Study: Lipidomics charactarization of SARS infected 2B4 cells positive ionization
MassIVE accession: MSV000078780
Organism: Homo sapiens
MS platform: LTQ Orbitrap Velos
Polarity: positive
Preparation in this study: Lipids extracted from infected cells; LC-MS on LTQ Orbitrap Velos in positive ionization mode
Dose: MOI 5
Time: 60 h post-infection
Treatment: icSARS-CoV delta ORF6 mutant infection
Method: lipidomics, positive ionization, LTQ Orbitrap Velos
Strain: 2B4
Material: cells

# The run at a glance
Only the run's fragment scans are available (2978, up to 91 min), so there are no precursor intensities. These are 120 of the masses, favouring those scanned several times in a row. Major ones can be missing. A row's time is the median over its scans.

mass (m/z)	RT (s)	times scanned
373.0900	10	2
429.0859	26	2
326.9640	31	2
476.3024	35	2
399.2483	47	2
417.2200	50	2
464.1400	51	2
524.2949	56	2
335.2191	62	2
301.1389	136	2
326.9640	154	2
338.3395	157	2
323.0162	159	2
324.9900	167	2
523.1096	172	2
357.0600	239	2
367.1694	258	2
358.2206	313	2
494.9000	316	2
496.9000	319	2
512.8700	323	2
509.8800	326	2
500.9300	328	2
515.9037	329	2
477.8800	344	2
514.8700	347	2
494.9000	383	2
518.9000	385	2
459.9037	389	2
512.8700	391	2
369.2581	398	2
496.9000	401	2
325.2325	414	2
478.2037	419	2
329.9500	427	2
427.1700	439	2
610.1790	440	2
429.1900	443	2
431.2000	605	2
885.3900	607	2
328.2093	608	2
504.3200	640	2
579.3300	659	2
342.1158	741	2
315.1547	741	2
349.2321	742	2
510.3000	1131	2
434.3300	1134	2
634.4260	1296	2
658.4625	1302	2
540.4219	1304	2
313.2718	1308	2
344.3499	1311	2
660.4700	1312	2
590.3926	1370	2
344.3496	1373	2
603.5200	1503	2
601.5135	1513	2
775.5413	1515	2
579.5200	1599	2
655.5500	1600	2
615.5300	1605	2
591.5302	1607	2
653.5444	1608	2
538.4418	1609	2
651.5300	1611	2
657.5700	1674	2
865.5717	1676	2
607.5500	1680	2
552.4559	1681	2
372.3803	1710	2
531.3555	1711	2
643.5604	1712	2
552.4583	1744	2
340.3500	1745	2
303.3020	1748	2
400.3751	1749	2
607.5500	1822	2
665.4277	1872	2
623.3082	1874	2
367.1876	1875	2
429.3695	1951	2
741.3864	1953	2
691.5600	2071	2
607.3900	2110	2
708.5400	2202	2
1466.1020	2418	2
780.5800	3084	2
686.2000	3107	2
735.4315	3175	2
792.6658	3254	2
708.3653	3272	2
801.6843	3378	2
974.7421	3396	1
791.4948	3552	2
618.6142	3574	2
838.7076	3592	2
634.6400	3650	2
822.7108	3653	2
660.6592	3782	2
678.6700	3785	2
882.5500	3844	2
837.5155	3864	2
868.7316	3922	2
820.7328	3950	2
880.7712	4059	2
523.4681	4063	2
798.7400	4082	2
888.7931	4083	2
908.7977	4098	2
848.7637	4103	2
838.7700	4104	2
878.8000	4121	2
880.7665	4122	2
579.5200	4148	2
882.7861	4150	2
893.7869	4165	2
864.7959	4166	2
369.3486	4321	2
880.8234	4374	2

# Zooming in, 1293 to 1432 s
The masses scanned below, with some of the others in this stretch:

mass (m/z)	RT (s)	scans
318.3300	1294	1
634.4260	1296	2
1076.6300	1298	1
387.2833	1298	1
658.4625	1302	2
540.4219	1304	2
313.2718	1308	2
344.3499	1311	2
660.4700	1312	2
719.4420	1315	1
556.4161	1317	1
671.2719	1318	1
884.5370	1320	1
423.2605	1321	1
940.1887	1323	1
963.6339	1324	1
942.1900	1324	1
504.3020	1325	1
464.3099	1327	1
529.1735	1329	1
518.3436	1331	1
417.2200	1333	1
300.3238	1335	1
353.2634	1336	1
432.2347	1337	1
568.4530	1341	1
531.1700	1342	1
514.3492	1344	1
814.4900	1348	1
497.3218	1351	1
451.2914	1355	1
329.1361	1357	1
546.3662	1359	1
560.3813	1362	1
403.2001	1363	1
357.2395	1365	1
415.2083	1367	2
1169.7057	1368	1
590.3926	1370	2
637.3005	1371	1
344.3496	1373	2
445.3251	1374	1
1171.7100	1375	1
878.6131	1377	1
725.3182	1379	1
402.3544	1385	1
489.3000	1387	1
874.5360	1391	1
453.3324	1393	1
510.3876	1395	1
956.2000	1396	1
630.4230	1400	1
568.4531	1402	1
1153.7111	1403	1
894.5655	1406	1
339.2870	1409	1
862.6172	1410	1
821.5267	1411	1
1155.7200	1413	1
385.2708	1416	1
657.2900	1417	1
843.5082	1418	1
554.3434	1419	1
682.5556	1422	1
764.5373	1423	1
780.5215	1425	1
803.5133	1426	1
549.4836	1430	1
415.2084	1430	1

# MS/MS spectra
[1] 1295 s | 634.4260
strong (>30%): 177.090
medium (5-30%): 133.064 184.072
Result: Tentative formulas, best first: C36H60NO8+ 0.78. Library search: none.

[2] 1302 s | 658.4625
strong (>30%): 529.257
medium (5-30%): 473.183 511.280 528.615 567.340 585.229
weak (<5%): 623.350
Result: Composition C39H64NO7+; not identified further. A better scan would help confirm this. Some main peaks are unassigned, so the spectrum may be mixed.

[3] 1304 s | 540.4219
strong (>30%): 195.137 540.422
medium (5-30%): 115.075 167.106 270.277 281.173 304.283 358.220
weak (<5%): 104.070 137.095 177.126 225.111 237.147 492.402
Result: Assigned product ions: 358.220 C18H32NO6+, 304.283 C17H38NO3+, 281.173 C16H25O4+, 195.137 C12H19O2+, 167.106 C10H15O2+, 115.075 C6H11O2+. Best ion formula, uncertain: C31H58NO6+. (p = 0.88)

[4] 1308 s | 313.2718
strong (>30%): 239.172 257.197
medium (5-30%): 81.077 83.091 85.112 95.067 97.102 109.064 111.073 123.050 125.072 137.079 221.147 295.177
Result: Composition C19H37O3+; not identified further. A better scan would help confirm this. Some main peaks are unassigned, so the spectrum may be mixed.

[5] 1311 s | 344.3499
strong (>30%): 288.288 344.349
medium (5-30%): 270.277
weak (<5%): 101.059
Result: Mass differences fit C4H8 to 288.288. Best ion formula, uncertain: C21H46NO2+. (p = 0.51)

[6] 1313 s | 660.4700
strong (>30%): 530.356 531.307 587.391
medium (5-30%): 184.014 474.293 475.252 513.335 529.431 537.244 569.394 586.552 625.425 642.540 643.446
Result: Best ion formula, uncertain: C39H64NO7+. What was isolated is the M+2 isotope of that ion.

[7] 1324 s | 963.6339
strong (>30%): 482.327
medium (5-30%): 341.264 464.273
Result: Composition C46H97N2O14P2+; not identified further. A better scan would help confirm this. (p = 0.91)

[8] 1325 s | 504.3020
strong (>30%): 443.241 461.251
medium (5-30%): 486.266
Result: Best ion formula, uncertain: C23H48NNaO7P+. A better scan would help confirm this.

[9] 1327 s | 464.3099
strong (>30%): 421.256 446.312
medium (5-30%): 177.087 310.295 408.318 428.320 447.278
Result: Composition C23H47NO6P+; not identified further. A better scan would help confirm this. (p = 0.97)

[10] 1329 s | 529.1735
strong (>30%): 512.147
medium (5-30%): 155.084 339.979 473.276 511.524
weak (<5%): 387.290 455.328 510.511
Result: Mass differences fit NH3 to 512.147. Fragments with one fitting formula: 155.084 C12H11+. Tentative formulas, best first: C21H29N4O12+ 0.60. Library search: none.

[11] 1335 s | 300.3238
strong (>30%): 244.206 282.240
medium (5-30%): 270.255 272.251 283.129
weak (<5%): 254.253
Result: Composition C19H42NO+; not identified further. A better scan would help confirm this.

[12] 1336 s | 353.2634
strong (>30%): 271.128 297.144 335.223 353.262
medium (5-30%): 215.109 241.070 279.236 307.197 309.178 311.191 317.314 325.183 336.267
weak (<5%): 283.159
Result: Best ion formula, uncertain: C19H38NaO4+. Another ion of the same compound would help confirm this. Some main peaks are unassigned, so the spectrum may be mixed.

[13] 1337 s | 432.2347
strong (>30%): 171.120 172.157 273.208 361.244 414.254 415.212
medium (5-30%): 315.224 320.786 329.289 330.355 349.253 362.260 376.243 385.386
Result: Best ion formula, uncertain: C24H34NO6+.

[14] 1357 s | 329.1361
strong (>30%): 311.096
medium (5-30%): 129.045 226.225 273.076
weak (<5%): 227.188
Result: Best ion formula, uncertain: C19H21O5+. A better scan would help confirm this. Some main peaks are unassigned, so the spectrum may be mixed.

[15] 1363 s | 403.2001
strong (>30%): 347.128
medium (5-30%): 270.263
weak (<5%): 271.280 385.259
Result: Best ion formula, uncertain: C23H32O4P+. A better scan would help confirm this. Some main peaks are unassigned, so the spectrum may be mixed.

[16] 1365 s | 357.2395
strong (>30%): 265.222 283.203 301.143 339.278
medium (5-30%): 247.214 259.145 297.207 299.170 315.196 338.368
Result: Composition C23H33O3+; not identified further. A better scan would help confirm this. Some main peaks are unassigned, so the spectrum may be mixed.

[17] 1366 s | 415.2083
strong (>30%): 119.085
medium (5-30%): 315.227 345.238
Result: Best ion formula, uncertain: C24H31O6+. (p = 0.51).
Structure candidates for C24H30O6 [M+H]+, most likely first:
- CCc1ccc(C2OC3COC(c4ccc(CC)cc4)OC3C(C(O)CO)O2)cc1 0.20
- Dimethyldibenzylidene sorbitol, Cc1ccc(C2OC3COC(c4ccc(C)c(C)c4)OC3C(C(O)CO)O2)cc1C 0.05
- not listed 0.75

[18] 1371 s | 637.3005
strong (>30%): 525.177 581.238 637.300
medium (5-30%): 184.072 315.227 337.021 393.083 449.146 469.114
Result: Mass differences fit C4H8 to 581.238. Best ion formula, uncertain: C33H51O8P2+. (p = 0.61).
Structure candidates for C33H50O8P2 [M+H]+, most likely first:
- CC(C)(C)c1ccc(OP2(=O)OCC3(CO2)COP(=O)(Oc2ccc(C(C)(C)C)cc2C(C)(C)C)OC3)c(C(C)(C)C)c1 0.41
- not listed 0.59

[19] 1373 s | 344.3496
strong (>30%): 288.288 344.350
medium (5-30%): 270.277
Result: Peaks explained: 288.288 C17H38NO2+, 270.277 C17H36NO+. Composition C21H46NO2+; not identified further. (p = 0.97)

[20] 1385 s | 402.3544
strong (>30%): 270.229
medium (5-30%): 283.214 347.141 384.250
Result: Best ion formula, uncertain: C23H48NO4+. A better scan would help confirm this. Some main peaks are unassigned, so the spectrum may be mixed.

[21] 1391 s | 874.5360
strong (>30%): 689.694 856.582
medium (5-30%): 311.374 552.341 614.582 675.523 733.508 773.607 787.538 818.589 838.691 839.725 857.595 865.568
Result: Best ion formula, uncertain: C45H81NO13P+. Another ion of the same compound would help confirm this. Some main peaks are unassigned, so the spectrum may be mixed.

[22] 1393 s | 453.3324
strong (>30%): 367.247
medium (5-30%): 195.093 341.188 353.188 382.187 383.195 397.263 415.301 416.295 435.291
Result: Best ion formula, uncertain: C30H45O3+. A better scan would help confirm this. Some main peaks are unassigned, so the spectrum may be mixed.

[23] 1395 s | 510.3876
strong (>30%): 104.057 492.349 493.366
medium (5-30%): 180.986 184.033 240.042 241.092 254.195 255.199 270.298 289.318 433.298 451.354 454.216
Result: Best ion formula, uncertain: C26H57NO6P+. A better scan would help confirm this.

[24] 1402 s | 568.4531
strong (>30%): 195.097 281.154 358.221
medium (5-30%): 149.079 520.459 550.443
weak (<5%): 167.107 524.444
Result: Best ion formula, uncertain: C33H62NO6+. A better scan would help confirm this.

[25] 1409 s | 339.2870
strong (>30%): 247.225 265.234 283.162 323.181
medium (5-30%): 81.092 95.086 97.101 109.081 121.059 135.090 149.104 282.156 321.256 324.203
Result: Fragments: 247.225 C14H31O3+, 97.101 C7H13+, 95.086 C7H11+. Best ion formula, uncertain: C21H39O3+. Some main peaks are unassigned, so the spectrum may be mixed.

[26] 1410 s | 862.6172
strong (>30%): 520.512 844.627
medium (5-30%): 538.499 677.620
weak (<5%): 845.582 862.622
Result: Best ion formula, uncertain: C46H88NO13+. Some main peaks are unassigned, so the spectrum may be mixed.

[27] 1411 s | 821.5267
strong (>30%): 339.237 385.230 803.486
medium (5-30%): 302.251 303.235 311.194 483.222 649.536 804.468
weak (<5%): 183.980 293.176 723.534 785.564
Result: Best ion formula, uncertain: C46H78O10P+. A better scan would help confirm this.

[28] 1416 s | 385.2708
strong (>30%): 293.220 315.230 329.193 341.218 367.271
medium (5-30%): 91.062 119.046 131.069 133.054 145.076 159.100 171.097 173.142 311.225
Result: Best ion formula, uncertain: C25H37O3+. A better scan would help confirm this. Some main peaks are unassigned, so the spectrum may be mixed.

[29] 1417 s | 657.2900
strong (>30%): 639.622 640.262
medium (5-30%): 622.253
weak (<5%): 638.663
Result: Mass differences fit NH3 to 640.262, H2O + NH3 to 622.253. No formula scored well. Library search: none.

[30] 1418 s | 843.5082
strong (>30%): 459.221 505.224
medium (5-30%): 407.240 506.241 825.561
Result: Best ion formula, uncertain: C46H77NaO10P+. A better scan would help confirm this.

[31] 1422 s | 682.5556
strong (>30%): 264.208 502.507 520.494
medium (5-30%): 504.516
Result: Probably HexCer 34:1;O2, C40H77NO8, as [M+H-H2O]+. A better scan would help confirm this. (p = 0.72)

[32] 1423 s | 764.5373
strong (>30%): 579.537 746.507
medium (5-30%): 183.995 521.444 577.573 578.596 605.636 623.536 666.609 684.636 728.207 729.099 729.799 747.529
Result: Best ion formula, uncertain: C40H79NO10P+.

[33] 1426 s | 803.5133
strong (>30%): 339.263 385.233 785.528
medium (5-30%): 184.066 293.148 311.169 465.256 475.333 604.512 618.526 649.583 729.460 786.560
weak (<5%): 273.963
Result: Best ion formula, uncertain: C46H76O9P+.

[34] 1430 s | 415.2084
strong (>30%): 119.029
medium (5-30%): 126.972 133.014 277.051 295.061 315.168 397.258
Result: Best ion formula, uncertain: C24H31O6+. A better scan would help confirm this. Some main peaks are unassigned, so the spectrum may be mixed.

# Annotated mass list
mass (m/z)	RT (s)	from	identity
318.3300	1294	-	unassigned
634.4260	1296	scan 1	unassigned
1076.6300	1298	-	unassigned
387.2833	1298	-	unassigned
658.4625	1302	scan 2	probably C39H64NO7+ (the spectrum may be mixed)
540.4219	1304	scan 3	tentatively C31H58NO6+
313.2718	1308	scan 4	probably C19H37O3+ (the spectrum may be mixed)
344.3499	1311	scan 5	tentatively C21H46NO2+
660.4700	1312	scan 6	perhaps an isotope peak of C39H64NO7+
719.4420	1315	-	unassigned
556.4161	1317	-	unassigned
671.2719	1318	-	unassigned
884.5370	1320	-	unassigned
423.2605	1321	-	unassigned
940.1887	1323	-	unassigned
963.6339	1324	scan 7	probably C46H97N2O14P2+
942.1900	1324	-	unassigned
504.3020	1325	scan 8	tentatively C23H48NNaO7P+
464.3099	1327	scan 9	probably C23H47NO6P+
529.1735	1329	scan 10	unassigned
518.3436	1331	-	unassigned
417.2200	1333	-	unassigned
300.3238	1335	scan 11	probably C19H42NO+
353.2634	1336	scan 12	tentatively C19H38NaO4+ (the spectrum may be mixed)
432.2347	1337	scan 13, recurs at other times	tentatively C24H34NO6+ (perhaps background, or a peak's tail)
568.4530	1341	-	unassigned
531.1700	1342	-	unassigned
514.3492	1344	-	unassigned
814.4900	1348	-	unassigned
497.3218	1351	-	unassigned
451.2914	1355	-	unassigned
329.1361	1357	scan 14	tentatively C19H21O5+ (the spectrum may be mixed)
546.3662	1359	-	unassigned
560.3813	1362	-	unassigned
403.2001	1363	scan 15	tentatively C23H32O4P+ (the spectrum may be mixed)
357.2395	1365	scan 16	probably C23H33O3+ (the spectrum may be mixed)
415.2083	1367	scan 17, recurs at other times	tentatively C24H31O6+ (perhaps background, or a peak's tail)
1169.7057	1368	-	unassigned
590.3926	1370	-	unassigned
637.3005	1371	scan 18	tentatively C33H51O8P2+
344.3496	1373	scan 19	C21H46NO2+
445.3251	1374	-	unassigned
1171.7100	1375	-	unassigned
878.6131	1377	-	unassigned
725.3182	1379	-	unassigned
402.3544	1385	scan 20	tentatively C23H48NO4+ (the spectrum may be mixed)
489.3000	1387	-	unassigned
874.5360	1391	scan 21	tentatively C45H81NO13P+ (the spectrum may be mixed)
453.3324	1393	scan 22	tentatively C30H45O3+ (the spectrum may be mixed)
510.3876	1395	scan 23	tentatively C26H57NO6P+
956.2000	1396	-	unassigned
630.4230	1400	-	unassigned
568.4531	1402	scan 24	tentatively C33H62NO6+
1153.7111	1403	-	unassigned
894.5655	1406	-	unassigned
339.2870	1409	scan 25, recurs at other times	tentatively C21H39O3+ (the spectrum may be mixed) (perhaps background, or a peak's tail)
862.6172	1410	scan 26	tentatively C46H88NO13+ (the spectrum may be mixed)
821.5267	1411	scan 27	tentatively C46H78O10P+
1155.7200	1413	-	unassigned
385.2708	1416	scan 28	tentatively C25H37O3+ (the spectrum may be mixed)
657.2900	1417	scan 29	unassigned
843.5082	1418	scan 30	tentatively C46H77NaO10P+
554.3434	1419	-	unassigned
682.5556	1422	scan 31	likely HexCer 34:1;O2, C40H77NO8 [M+H-H2O]+
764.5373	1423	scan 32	tentatively C40H79NO10P+
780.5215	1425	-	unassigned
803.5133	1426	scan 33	tentatively C46H76O9P+
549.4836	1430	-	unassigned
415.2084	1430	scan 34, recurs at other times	tentatively C24H31O6+ (the spectrum may be mixed) (perhaps background, or a peak's tail)